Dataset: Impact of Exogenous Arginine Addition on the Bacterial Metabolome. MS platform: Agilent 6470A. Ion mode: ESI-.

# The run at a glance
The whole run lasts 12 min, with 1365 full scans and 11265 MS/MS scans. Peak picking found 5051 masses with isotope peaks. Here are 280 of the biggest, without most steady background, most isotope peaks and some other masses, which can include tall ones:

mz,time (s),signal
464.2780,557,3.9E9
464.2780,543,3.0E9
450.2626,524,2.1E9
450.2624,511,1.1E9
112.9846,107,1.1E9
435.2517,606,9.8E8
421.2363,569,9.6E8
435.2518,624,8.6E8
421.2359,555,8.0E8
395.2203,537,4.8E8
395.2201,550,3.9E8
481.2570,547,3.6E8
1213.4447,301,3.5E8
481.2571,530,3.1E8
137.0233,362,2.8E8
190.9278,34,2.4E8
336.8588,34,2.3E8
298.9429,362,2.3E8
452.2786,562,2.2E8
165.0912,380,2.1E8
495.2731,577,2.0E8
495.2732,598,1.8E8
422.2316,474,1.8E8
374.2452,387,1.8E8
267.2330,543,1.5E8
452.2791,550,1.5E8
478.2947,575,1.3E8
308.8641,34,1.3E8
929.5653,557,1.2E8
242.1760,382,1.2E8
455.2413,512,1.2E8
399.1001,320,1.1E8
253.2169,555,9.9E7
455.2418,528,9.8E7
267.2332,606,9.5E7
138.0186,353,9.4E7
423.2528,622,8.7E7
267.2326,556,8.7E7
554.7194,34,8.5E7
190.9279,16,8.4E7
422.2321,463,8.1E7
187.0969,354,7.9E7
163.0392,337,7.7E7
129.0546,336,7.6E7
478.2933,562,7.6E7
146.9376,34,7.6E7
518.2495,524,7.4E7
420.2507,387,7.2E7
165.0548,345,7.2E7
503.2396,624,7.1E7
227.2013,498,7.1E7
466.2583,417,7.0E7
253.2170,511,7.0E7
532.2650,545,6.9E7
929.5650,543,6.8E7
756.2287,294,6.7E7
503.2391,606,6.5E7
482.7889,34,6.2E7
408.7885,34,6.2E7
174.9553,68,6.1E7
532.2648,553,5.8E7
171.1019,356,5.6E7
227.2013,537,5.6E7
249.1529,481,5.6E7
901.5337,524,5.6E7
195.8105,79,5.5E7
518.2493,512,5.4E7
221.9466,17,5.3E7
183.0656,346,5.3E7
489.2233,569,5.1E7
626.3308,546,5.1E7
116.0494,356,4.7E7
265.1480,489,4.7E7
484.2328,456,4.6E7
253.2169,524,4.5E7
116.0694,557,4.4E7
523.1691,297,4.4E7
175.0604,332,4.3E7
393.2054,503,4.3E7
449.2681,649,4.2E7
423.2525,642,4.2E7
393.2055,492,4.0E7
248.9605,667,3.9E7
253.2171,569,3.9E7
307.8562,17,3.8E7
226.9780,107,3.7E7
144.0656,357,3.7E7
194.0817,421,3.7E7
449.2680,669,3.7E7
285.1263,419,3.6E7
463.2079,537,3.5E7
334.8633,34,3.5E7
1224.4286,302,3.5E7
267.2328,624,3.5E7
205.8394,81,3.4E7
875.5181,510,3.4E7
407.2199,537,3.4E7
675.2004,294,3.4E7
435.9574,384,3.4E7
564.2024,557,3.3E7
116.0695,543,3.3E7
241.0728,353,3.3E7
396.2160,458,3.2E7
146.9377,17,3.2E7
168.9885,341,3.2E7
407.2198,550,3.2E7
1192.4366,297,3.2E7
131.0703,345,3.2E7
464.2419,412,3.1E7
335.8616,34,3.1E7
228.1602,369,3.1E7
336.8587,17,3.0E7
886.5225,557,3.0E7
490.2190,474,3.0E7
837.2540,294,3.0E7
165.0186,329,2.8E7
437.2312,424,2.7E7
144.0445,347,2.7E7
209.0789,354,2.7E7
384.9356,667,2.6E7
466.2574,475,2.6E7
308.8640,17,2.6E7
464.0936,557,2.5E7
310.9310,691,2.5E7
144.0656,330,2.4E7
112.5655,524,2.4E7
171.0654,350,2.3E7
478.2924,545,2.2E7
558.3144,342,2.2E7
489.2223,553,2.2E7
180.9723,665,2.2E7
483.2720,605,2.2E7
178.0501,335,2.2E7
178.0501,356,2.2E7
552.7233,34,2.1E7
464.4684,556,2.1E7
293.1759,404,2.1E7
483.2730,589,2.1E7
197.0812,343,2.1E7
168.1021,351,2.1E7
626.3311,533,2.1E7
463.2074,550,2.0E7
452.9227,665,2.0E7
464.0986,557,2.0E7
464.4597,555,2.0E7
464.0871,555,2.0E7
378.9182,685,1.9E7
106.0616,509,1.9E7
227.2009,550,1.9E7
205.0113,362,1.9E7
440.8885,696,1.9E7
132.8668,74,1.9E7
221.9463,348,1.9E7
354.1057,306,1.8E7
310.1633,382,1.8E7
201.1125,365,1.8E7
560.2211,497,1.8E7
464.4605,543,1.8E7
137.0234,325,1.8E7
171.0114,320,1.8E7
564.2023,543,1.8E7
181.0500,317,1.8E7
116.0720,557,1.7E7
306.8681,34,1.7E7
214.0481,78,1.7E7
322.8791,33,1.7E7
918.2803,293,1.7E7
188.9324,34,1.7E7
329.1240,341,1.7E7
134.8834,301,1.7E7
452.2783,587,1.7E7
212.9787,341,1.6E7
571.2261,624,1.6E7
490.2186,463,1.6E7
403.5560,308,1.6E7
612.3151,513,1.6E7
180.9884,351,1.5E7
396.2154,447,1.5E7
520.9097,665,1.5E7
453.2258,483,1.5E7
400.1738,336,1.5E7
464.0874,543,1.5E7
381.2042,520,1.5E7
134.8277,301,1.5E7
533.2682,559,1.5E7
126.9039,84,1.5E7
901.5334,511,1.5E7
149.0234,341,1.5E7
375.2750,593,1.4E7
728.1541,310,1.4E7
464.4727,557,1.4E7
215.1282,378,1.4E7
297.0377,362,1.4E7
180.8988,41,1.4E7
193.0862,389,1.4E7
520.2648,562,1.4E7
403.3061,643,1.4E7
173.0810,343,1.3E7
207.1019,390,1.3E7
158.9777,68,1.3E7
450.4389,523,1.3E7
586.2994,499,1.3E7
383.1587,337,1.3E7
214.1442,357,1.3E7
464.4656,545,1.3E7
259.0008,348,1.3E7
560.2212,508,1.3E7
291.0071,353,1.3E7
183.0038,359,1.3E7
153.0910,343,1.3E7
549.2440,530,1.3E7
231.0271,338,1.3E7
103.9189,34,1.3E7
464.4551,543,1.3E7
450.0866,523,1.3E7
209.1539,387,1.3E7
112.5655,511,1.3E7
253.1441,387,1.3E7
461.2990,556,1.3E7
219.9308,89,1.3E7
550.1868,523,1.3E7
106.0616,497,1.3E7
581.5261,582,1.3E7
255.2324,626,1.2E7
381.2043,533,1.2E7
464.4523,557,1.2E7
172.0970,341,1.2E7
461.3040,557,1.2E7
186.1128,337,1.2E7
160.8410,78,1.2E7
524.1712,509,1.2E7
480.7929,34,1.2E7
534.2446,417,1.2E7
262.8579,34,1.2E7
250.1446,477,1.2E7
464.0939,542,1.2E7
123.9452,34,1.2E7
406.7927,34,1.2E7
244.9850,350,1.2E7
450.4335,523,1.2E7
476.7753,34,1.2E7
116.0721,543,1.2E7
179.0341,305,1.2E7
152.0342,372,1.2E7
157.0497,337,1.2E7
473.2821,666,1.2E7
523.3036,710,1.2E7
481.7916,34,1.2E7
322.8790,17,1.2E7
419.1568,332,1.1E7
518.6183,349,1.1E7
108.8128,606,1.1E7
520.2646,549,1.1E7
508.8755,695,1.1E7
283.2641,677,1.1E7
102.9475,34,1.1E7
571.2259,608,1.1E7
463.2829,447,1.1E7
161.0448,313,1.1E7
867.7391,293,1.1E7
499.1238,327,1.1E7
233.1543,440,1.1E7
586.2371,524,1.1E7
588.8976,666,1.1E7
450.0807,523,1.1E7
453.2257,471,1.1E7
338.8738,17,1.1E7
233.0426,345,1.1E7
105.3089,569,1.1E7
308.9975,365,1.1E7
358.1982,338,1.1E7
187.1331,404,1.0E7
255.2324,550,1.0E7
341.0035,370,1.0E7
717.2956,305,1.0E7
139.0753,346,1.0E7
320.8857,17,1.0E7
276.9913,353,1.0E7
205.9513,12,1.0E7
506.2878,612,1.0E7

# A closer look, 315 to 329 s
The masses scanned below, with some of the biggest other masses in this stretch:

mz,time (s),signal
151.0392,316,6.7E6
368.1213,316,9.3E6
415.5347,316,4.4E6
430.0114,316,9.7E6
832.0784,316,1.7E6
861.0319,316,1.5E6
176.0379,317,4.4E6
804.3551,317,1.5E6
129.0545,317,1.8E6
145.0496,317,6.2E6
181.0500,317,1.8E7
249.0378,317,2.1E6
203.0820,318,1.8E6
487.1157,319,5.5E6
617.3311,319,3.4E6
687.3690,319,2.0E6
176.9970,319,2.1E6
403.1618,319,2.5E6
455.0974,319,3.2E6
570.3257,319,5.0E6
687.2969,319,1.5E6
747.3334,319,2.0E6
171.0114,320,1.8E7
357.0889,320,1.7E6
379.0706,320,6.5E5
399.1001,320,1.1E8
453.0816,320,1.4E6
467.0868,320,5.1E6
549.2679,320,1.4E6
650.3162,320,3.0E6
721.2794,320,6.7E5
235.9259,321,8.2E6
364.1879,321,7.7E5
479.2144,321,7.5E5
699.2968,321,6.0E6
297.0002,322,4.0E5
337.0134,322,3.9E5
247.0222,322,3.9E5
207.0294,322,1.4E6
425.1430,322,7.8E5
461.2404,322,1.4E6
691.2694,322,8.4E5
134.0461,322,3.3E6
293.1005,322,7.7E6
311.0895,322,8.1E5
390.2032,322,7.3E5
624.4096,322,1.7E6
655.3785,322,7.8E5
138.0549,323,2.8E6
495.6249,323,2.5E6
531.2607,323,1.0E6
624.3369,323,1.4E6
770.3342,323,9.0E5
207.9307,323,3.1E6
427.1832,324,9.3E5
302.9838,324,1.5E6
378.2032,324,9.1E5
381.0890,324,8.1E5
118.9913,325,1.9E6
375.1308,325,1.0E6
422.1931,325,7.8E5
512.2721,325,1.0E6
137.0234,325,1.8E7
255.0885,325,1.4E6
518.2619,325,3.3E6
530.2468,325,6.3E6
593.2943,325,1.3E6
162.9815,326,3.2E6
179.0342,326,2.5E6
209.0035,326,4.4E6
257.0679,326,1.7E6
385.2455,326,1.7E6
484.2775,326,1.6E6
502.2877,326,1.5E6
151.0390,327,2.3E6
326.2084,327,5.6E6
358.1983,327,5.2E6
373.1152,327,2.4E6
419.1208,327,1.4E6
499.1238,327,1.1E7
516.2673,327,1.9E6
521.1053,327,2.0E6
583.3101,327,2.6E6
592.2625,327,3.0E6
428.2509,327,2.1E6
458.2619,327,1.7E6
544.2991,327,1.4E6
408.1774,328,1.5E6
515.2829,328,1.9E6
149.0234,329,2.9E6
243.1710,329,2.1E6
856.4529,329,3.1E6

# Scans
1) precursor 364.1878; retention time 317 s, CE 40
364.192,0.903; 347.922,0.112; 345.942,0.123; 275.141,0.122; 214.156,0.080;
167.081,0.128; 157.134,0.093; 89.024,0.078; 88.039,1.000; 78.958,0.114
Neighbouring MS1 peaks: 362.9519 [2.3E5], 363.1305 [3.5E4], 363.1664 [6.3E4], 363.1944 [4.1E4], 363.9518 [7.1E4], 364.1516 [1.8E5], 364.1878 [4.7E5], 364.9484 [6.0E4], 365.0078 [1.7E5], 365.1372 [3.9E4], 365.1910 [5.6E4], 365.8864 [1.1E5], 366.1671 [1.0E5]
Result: Ranked ion formulas (unconfirmed): C18H26N3O5-, score 0.53. The first would be C18H27N3O5 as [M-H]-. If C18H26N3O5-: assigned product ions: 214.156 C10H20N3O2-, 167.081 C8H11N2O2-, 157.134 C8H17N2O-, 89.024 C3H5O3-, 88.039 C3H6NO2-. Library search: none.

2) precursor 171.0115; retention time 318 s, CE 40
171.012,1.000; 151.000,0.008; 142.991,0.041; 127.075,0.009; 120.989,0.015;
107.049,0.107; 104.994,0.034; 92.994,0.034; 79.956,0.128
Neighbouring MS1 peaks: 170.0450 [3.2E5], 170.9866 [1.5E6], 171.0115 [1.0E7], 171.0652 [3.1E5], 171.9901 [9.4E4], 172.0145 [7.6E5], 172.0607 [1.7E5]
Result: [M-H]- of C7H8O3S; best candidate, uncertain: p-Toluenesulfonic acid, Cc1ccc(S(=O)(=O)O)cc1. (p = 0.68). Class: Benzene and substituted derivatives.
Peaks: 171.012: precursor | 107.049: C7H7O-
Structure candidates for C7H8O3S [M-H]-, most likely first: p-Toluenesulfonic acid, Cc1ccc(S(=O)(=O)O)cc1 (68%) | 2-Methylbenzenesulfonic acid, Cc1ccccc1S(=O)(=O)O (15%) | 3-methylbenzenesulfonic acid, Cc1cccc(S(=O)(=O)O)c1 (7%) | cyclohepta-1,3,6-triene-1-sulfonic acid, O=S(=O)(O)C1=CC=CCC=C1 (3%) | something else (7%)

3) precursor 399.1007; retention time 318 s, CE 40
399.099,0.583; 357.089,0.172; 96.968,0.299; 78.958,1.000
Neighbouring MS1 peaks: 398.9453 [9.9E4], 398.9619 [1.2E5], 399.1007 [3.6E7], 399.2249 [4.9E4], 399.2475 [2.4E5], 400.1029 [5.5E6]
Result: Tentatively S-acetylphosphopantotheine, CC(=O)SCCNC(=O)CCNC(=O)C(O)C(C)(C)COP(=O)(O)O or a related isomer (C13H25N2O8PS, [M-H]-). (p = 0.51). Class: Carboxylic acids and derivatives.
Peaks: 399.099: precursor | 357.089: C11H22N2O7PS- | 96.968: H2O4P- | 78.958: O3P-
Structure candidates for C13H25N2O8PS [M-H]-, most likely first: S-acetylphosphopantotheine, CC(=O)SCCNC(=O)CCNC(=O)C(O)C(C)(C)COP(=O)(O)O (38%) | something else (62%)

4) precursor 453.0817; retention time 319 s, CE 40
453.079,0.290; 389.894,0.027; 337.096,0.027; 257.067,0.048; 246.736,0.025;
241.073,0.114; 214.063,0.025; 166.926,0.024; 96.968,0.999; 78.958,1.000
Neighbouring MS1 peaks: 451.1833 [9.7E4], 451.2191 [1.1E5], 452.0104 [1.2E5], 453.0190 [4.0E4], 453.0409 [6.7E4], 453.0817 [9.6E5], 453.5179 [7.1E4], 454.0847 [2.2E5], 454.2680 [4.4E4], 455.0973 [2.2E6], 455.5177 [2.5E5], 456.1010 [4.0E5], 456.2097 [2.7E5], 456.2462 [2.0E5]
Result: Reads as inorganic or metal-containing ion. (p = 0.80)

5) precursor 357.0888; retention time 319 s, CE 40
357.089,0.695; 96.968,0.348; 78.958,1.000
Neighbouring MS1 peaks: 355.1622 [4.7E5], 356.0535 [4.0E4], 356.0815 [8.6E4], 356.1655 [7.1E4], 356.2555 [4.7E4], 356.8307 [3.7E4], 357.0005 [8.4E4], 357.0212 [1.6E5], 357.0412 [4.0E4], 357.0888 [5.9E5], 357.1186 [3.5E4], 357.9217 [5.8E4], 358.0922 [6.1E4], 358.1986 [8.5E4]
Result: Elutes with scan 3, whose fragments include this mass, so it may be a piece formed before the scan. Going by this scan only: Ion formula C11H22N2O7PS-; adduct and structure open. (p = 0.98).
Peaks: 357.089: precursor | 96.968: H2O4P- | 78.958: O3P-

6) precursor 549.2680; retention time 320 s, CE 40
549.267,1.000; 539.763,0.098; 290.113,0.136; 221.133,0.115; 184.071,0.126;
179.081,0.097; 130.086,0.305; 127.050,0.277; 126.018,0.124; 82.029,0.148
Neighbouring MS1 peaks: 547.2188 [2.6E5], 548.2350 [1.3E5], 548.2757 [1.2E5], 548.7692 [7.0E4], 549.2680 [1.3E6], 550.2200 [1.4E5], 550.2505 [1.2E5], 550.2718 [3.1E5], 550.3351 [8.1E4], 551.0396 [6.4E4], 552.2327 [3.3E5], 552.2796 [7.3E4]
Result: Formula: undetermined. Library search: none.

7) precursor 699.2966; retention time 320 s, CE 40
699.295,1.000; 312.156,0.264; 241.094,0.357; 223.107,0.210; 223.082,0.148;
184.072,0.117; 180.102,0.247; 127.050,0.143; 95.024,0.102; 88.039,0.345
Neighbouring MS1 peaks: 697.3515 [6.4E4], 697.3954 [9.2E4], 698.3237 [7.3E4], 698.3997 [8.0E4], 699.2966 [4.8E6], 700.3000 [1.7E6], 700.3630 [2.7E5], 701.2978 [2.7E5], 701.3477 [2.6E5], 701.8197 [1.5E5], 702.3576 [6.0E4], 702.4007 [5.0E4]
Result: Formula: undetermined. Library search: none.

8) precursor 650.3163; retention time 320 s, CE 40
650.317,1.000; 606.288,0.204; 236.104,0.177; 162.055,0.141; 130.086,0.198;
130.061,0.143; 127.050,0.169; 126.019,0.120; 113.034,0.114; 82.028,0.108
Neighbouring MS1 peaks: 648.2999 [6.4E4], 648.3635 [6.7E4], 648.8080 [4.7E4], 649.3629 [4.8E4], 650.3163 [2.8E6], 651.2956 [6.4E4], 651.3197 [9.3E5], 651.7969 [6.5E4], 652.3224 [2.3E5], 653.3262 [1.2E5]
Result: Formula: undetermined. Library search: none.

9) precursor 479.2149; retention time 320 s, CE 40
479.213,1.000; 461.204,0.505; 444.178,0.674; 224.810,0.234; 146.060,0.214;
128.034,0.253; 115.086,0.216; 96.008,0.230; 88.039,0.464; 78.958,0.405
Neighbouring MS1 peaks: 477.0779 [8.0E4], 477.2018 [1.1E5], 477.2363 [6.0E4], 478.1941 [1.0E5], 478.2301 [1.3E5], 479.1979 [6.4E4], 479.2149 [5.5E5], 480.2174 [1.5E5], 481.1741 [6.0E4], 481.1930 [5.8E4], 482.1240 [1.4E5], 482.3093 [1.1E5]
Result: Mass differences fit H2O to 461.204, H2O + NH3 to 444.178. Formula: undetermined. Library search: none.

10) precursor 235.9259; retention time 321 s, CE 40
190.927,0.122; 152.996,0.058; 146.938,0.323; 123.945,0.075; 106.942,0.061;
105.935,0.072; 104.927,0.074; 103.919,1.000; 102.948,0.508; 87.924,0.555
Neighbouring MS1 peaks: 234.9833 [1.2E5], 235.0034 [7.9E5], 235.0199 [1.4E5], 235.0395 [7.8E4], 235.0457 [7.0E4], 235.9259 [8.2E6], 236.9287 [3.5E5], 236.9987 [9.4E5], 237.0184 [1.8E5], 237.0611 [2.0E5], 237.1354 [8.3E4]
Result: Reads as inorganic or metal-containing ion. (p = 0.80)

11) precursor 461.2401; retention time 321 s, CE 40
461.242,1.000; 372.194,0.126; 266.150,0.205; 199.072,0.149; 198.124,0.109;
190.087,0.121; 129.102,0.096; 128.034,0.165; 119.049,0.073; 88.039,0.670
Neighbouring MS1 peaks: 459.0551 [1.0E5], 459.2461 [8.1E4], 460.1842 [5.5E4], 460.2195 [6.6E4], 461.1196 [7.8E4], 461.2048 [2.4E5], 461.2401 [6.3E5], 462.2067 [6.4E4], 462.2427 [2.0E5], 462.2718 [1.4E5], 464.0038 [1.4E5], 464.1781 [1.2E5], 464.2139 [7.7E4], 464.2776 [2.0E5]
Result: Ranked ion formulas (unconfirmed): C23H33N4O6-, score 0.11. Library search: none.

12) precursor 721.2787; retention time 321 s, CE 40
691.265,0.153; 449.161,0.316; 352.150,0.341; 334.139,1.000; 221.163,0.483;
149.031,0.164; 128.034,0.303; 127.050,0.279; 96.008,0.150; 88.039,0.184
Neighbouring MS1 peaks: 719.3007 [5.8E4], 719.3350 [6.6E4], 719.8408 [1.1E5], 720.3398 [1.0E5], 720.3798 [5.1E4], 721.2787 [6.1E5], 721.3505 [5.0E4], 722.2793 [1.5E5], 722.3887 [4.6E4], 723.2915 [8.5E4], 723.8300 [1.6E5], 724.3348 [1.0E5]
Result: Mass differences fit CH2O to 691.265. Formula: undetermined. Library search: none.

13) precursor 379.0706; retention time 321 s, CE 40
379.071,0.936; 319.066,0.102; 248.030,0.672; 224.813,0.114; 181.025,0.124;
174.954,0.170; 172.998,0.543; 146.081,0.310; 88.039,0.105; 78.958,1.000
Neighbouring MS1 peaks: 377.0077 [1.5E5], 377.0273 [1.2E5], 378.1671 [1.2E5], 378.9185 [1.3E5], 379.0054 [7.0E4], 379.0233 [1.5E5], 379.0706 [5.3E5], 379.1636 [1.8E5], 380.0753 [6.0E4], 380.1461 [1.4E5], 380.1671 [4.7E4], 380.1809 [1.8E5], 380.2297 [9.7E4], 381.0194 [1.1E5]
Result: [M+Na-2H]- of C11H23N2O7PS, probably Phosphopantetheine, CC(C)(COP(=O)(O)O)C(O)C(=O)NCCC(=O)NCCS. Another ion of the same compound would help confirm this. (p = 0.74).
Peaks: 379.071: precursor | 319.066: C9H17N2NaO7P- | 146.081: C6H12NO3- | 88.039: C3H6NO2- | 78.958: O3P- metaphosphate

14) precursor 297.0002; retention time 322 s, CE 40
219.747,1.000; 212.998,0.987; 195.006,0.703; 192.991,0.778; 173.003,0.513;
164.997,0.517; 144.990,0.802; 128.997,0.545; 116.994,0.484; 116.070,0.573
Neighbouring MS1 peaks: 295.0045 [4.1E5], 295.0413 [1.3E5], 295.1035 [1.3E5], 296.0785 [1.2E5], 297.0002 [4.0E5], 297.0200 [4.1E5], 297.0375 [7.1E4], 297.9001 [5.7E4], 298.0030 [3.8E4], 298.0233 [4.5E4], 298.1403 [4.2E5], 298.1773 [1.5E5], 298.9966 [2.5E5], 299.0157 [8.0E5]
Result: Ion formula probably C8H4F7O4-. Another ion of the same compound would help confirm this. (p = 0.73) The spectrum may be mixed.
Peaks: 173.003: C5H2F5O- | 116.994: C5F3-

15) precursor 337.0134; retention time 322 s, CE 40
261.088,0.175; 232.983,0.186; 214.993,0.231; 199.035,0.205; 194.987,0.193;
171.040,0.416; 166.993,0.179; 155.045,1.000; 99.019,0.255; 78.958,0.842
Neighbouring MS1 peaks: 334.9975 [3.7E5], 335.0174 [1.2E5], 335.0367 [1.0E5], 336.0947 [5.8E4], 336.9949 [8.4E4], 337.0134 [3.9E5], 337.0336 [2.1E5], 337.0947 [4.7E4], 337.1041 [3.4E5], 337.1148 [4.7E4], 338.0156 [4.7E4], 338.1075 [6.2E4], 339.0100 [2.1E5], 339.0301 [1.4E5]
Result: Formula: undetermined. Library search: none. The spectrum may be mixed.

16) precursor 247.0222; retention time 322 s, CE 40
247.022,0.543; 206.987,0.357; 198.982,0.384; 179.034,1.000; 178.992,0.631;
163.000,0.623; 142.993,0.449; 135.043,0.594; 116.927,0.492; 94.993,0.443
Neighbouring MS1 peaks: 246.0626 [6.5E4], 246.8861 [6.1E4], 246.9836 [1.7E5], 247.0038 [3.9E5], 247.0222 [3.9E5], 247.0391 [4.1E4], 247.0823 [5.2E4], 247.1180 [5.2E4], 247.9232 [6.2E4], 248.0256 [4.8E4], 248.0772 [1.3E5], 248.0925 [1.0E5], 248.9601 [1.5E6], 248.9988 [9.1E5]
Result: Ion formula C10H8NaO6-; adduct and structure open. Another ion of the same compound would help confirm this. The spectrum may be mixed.

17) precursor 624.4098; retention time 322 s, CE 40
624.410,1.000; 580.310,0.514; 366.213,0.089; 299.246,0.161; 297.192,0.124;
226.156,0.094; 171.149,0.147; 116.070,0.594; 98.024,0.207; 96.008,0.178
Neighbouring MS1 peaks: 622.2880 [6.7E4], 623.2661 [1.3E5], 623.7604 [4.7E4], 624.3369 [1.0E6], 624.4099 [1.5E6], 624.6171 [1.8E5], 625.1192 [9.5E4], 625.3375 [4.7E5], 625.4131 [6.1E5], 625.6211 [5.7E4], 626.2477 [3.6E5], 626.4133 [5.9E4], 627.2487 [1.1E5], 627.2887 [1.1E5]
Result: Formula: undetermined. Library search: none.

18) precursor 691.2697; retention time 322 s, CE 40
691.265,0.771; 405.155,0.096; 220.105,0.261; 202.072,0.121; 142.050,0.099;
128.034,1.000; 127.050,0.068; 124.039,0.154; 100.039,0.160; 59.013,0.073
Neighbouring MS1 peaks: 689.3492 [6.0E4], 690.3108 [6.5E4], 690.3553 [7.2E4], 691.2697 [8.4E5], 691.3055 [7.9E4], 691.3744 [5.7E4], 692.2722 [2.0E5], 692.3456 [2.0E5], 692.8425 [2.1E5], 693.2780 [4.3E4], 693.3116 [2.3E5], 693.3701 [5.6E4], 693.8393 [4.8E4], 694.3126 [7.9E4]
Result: Formula: undetermined. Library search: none.

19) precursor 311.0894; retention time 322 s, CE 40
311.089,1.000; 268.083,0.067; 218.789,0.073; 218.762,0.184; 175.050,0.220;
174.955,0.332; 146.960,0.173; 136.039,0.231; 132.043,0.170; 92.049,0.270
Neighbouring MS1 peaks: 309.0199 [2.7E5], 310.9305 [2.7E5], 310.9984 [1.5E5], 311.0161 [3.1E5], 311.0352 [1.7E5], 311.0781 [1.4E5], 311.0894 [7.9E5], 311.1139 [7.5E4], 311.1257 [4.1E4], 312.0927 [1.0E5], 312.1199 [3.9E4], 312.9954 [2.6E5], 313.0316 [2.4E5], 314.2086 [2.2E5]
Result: [M-H]- of C14H12N6O3; best candidate, uncertain: Pteroic acid, Nc1nc(O)c2nc(CNc3ccc(C(=O)O)cc3)cnc2n1. (p = 0.63) Class: Pteridines and derivatives. The spectrum may be mixed.
Peaks: 311.089: precursor | 268.083: C13H10N5O2- | 175.050: C9H7N2O2- | 136.039: C7H6NO2- | 92.049: C6H6N-
Structure candidates for C14H12N6O3 [M-H]-, most likely first: Pteroic acid, Nc1nc(O)c2nc(CNc3ccc(C(=O)O)cc3)cnc2n1 (63%) | 4-[(2-amino-4-oxo-3H-pteridin-7-yl)methylamino]benzoic acid, Nc1nc2nc(CNc3ccc(C(=O)O)cc3)cnc2c(=O)[nH]1 (3%) | something else (34%)

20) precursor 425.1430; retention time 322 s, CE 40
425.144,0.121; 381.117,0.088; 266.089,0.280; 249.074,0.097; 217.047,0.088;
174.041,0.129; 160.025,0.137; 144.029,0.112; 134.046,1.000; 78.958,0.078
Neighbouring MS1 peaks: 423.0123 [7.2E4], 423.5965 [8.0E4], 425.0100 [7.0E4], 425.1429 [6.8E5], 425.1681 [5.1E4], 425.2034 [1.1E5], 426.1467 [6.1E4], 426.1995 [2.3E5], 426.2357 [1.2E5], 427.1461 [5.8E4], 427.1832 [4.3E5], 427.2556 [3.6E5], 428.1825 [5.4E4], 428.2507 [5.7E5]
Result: Tentatively CC(NC(=O)C(Cc1c[nH]c2ccccc12)NC(=O)C(N)CCC(=O)O)C(=O)O or a related isomer (C19H24N4O6, [M+Na-2H]-). Another ion of the same compound would help confirm this. (p = 0.51).
Peaks: 425.144: precursor | 266.089: C13H13N3NaO2- | 174.041: C6H8NO5- | 160.025: C5H6NO5- | 144.029: C5H6NO4- | 134.046: C4H8NO4-

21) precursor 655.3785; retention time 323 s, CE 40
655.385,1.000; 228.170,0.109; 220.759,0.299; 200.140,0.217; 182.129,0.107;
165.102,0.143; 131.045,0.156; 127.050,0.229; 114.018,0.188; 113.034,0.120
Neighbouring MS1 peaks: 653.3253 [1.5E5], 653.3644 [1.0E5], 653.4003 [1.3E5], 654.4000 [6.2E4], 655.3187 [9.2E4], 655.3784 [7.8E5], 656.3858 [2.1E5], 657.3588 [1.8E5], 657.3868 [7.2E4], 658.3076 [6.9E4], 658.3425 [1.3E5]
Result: Formula: undetermined. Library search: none.

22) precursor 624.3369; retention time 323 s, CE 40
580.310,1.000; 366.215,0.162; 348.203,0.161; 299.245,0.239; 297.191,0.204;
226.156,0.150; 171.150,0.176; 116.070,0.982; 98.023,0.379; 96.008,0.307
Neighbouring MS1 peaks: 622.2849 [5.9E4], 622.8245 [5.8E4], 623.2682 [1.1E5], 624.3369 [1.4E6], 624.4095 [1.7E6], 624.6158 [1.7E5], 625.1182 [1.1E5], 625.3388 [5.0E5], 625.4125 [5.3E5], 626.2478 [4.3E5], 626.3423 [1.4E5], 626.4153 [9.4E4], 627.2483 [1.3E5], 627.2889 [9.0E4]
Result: Formula: undetermined. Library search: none. The spectrum may be mixed.

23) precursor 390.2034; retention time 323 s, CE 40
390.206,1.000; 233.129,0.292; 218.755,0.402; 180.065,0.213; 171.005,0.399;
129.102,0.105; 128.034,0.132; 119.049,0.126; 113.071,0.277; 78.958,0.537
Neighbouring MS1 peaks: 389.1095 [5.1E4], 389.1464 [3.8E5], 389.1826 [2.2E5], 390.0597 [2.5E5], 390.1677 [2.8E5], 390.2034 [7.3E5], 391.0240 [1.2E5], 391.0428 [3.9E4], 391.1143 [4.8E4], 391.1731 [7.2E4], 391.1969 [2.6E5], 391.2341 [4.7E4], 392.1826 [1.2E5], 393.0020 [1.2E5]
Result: Formula: undetermined. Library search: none.

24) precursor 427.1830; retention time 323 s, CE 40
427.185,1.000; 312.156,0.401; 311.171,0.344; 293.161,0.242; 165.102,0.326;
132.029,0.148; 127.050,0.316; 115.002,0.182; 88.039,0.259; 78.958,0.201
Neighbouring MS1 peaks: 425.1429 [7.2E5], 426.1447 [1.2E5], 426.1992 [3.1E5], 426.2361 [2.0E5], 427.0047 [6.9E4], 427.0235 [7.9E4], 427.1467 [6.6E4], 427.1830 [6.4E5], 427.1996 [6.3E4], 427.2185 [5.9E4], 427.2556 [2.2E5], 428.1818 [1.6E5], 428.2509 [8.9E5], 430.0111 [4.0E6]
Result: Ranked ion formulas (unconfirmed): C18H27N4O8-, score 0.14. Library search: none.

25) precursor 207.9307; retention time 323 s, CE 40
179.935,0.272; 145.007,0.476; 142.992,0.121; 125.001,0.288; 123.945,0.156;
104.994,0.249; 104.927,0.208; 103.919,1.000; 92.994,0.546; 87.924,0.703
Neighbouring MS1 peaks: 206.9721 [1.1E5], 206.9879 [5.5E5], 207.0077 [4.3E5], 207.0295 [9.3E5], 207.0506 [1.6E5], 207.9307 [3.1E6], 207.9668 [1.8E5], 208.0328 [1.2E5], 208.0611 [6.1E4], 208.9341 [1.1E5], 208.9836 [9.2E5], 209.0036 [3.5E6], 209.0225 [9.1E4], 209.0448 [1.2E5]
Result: Reads as inorganic or metal-containing ion. (p = 0.80)

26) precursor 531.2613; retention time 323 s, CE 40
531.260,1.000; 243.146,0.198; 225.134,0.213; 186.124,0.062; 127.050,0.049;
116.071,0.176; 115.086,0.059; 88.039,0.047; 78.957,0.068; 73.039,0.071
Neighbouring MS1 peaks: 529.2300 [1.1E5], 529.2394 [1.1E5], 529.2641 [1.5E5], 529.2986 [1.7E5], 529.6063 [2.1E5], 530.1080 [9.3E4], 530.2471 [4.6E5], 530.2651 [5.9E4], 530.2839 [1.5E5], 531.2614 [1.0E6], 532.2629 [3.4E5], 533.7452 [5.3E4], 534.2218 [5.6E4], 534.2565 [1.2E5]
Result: Formula: undetermined. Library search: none.

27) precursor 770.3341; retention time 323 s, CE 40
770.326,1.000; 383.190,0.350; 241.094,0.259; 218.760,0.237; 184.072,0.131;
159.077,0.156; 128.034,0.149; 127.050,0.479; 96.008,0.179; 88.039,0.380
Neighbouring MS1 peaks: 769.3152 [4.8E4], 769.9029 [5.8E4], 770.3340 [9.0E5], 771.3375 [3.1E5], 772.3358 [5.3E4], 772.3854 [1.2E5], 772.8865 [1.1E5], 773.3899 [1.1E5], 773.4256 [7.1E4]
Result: Formula: undetermined. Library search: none.

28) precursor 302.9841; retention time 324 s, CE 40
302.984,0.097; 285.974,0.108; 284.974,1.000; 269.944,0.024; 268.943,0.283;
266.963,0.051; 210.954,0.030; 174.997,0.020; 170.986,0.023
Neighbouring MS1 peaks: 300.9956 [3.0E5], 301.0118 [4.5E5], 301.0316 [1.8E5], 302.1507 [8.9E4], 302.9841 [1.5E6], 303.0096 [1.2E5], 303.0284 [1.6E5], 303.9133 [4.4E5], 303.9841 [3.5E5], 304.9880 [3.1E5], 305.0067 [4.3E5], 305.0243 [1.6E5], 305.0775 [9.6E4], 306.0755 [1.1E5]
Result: Reads as inorganic or metal-containing ion. (p = 0.80)

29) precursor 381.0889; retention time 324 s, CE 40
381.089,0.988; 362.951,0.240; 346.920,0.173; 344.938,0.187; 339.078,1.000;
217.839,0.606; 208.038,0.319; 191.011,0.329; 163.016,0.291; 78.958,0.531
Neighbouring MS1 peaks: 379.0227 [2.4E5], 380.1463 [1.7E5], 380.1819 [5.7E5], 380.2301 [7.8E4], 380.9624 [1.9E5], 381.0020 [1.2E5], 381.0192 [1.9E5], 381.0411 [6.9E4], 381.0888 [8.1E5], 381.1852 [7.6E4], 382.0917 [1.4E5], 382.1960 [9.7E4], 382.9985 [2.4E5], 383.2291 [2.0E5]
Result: Tentatively CC(=O)SCCNC(=O)CCNC(=O)C1OP(=O)(O)OCC1(C)C or a related isomer (C13H23N2O7PS, [M-H]-). (p = 0.50).
Peaks: 381.089: precursor | 339.078: C11H20N2O6PS- | 163.016: C5H8O4P- | 78.958: O3P-
Structure candidates for C13H23N2O7PS [M-H]-, most likely first: CC(=O)SCCNC(=O)CCNC(=O)C1OP(=O)(O)OCC1(C)C (39%) | something else (61%)

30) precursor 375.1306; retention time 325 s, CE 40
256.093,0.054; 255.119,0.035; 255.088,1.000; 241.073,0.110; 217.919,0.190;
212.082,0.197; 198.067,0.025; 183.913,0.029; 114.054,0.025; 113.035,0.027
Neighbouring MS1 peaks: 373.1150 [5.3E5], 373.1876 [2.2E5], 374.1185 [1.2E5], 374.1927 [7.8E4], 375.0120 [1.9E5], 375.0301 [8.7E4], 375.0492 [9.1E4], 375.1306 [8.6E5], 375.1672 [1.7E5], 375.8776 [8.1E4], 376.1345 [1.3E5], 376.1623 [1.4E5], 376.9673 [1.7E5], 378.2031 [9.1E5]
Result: [M-H]- of C17H20N4O6, probably Riboflavin, Cc1cc2nc3c(=O)[nH]c(=O)nc-3n(CC(O)C(O)C(O)CO)c2cc1C. (p = 0.77). Class: Pteridines and derivatives.
Peaks: 241.073: C12H9N4O2- (piece *n1c2nc(=O)[nH]c(=O)c-2nc2cc(C)c(C)cc21) | 212.082: C12H10N3O-
Structure candidates for C17H20N4O6 [M-H]-, most likely first: Riboflavin, Cc1cc2nc3c(=O)[nH]c(=O)nc-3n(CC(O)C(O)C(O)CO)c2cc1C (77%) | Cc1cc(CC(O)C(O)C(O)CO)c2nc3[nH]c(=O)[nH]c(=O)c3nc2c1C (7%) | Cc1cc2nc(-c3nnco3)c(=O)n(CC(O)C(O)C(O)CO)c2cc1C (4%) | something else (12%)

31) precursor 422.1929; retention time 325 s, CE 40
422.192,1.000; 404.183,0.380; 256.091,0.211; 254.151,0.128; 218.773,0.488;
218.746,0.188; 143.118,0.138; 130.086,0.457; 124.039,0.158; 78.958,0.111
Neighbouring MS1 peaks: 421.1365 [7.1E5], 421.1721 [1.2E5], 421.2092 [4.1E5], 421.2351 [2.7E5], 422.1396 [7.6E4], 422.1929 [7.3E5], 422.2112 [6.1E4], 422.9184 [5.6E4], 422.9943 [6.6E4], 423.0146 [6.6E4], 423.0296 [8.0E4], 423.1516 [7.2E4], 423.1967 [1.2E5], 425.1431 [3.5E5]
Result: C20H28N3O7-; most likely C20H29N3O7 as [M-H]-. No structure assigned. (p = 0.95). Class: Polypeptides.
Peaks: 422.192: precursor | 404.183: C20H26N3O6- | 256.091: C10H14N3O5- | 143.118: C7H15N2O- | 130.086: C6H12NO2- | 124.039: C6H6NO2-

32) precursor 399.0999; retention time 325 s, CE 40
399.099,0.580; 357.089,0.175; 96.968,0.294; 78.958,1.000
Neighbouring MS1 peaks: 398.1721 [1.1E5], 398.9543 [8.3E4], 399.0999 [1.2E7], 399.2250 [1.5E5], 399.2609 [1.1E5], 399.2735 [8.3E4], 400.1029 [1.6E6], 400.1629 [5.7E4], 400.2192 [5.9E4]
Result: Tentatively S-acetylphosphopantotheine, CC(=O)SCCNC(=O)CCNC(=O)C(O)C(C)(C)COP(=O)(O)O or a related isomer (C13H25N2O8PS, [M-H]-). (p = 0.51). Class: Carboxylic acids and derivatives.
Peaks: 399.099: precursor | 357.089: C11H22N2O7PS- | 96.968: H2O4P- | 78.958: O3P-
Structure candidates for C13H25N2O8PS [M-H]-, most likely first: S-acetylphosphopantotheine, CC(=O)SCCNC(=O)CCNC(=O)C(O)C(C)(C)COP(=O)(O)O (38%) | something else (62%)

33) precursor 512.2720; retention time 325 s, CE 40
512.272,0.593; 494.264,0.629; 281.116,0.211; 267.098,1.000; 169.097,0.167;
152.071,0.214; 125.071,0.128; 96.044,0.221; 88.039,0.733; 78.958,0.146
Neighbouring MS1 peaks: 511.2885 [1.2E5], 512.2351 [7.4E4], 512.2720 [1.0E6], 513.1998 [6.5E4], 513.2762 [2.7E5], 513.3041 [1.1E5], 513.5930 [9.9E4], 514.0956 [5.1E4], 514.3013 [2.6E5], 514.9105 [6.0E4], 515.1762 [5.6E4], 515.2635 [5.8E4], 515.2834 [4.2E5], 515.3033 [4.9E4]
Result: Ion formula probably C23H38N5O8-. (p = 0.56).
Peaks: 512.272: precursor | 267.098: C12H15N2O5- | 169.097: C8H13N2O2- | 152.071: C8H10NO2- | 125.071: C6H9N2O- | 96.044: C5H6NO- | 88.039: C3H6NO2-

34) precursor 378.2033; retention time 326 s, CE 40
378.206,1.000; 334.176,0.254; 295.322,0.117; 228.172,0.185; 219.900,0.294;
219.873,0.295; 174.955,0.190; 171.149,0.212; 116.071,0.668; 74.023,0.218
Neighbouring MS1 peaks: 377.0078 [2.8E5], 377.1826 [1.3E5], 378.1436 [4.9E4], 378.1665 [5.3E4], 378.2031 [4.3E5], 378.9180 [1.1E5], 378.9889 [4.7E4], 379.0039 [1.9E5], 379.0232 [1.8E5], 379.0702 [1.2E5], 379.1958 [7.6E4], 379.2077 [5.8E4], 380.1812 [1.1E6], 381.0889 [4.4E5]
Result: Formula: undetermined. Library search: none.

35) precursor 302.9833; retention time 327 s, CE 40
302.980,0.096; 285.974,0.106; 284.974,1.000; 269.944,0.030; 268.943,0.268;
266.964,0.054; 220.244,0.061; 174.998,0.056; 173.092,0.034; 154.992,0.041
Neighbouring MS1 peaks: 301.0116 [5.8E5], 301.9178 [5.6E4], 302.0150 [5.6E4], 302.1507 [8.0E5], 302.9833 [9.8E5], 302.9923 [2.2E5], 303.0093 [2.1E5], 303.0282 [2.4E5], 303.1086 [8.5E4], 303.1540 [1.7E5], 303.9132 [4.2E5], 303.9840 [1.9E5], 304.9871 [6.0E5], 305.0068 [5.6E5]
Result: Reads as inorganic or metal-containing ion. (p = 0.80)

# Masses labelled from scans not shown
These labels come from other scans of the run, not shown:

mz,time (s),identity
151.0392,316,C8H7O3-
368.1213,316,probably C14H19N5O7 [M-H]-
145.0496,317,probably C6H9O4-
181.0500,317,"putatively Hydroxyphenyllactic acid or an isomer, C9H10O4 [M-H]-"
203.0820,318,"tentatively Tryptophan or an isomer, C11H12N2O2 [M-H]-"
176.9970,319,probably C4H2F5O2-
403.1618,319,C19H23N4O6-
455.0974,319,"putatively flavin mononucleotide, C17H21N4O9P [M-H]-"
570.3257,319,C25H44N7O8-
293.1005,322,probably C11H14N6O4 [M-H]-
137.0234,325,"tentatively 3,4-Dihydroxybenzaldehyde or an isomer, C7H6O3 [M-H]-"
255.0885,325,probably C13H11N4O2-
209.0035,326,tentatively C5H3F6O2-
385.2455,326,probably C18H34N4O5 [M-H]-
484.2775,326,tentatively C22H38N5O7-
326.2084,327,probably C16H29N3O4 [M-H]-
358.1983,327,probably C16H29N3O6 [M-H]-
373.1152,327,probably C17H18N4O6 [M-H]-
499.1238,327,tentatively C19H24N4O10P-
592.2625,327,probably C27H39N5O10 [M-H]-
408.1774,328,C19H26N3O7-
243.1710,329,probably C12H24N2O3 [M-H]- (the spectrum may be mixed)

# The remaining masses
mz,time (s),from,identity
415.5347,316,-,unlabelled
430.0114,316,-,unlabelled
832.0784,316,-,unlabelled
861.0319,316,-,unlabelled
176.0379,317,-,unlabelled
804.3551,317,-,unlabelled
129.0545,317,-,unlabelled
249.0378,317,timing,probably [M-H+HCOONa]- of the molecule that gives 181.0500 (putatively Hydroxyphenyllactic acid or an isomer)
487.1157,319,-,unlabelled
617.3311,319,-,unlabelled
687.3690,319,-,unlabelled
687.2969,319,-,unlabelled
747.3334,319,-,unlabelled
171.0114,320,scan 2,"tentatively p-Toluenesulfonic acid, C7H8O3S [M-H]-, usually a lab contaminant"
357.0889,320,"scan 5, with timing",probably [M-H]- of the molecule that gives 379.0706 (likely Phosphopantetheine)
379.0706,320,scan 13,"likely Phosphopantetheine, C11H23N2O7PS [M+Na-2H]-"
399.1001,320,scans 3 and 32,"tentatively S-acetylphosphopantotheine or an isomer, C13H25N2O8PS [M-H]-"
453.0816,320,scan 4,probably an inorganic or metal-containing ion
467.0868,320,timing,probably [M-H+HCOONa]- of the molecule that gives 399.1001 (tentatively S-acetylphosphopantotheine or an isomer)
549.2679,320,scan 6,unlabelled
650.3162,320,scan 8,unlabelled
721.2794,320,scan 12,unlabelled
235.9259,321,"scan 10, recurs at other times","probably an inorganic or metal-containing ion (perhaps background, or a peak's tail)"
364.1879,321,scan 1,unlabelled
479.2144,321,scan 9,unlabelled
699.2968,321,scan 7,unlabelled
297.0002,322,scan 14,tentatively C8H4F7O4- (the spectrum may be mixed)
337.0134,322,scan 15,unlabelled
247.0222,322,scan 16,probably C10H8NaO6- (the spectrum may be mixed)
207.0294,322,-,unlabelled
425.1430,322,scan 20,"tentatively CC(NC(=O)C(Cc1c[nH]c2ccccc12)NC(=O)C(N)CCC(=O)O)C(=O)O or an isomer, C19H24N4O6 [M+Na-2H]-"
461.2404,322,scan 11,unlabelled
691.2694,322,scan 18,unlabelled
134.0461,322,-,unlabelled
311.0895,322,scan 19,"tentatively Pteroic acid, C14H12N6O3 [M-H]- (the spectrum may be mixed)"
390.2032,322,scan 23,unlabelled
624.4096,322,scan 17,unlabelled
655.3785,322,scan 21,unlabelled
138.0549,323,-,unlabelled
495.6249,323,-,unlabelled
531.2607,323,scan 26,unlabelled
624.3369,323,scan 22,unlabelled
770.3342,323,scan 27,unlabelled
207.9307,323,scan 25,probably an inorganic or metal-containing ion
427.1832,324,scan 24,unlabelled
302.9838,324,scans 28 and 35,probably an inorganic or metal-containing ion
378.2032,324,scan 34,unlabelled
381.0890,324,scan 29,"tentatively CC(=O)SCCNC(=O)CCNC(=O)C1OP(=O)(O)OCC1(C)C or an isomer, C13H23N2O7PS [M-H]-"
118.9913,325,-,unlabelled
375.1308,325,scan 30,"likely Riboflavin, C17H20N4O6 [M-H]-"
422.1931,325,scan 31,probably C20H29N3O7 [M-H]-
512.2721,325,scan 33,tentatively C23H38N5O8-
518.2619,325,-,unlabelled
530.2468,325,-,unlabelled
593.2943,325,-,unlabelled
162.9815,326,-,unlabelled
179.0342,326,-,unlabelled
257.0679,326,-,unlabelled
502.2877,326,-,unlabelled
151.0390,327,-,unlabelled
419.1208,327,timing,probably [M+HCOO]- of the molecule that gives 373.1152 (C17H18N4O6)
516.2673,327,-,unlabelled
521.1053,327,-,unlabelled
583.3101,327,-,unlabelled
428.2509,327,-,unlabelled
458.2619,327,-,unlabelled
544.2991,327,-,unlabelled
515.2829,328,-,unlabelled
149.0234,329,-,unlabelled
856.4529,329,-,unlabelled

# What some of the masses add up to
- At 317 s, 2 masses probably come from one molecule, putatively Hydroxyphenyllactic acid or an isomer (C9H10O4): 181.0500 [M-H]- and 249.0378 [M-H+HCOONa]-.
- At 320 s, 2 masses probably come from one molecule, likely Phosphopantetheine (C11H23N2O7PS): 379.0706 [M+Na-2H]- and 357.0889 [M-H]-.
- At 320 s, 2 masses probably come from one molecule, tentatively S-acetylphosphopantotheine or an isomer (C13H25N2O8PS): 399.1001 [M-H]- and 467.0868 [M-H+HCOONa]-.
- At 327 s, 2 masses probably come from one molecule, C17H18N4O6: 373.1152 [M-H]- and 419.1208 [M+HCOO]-.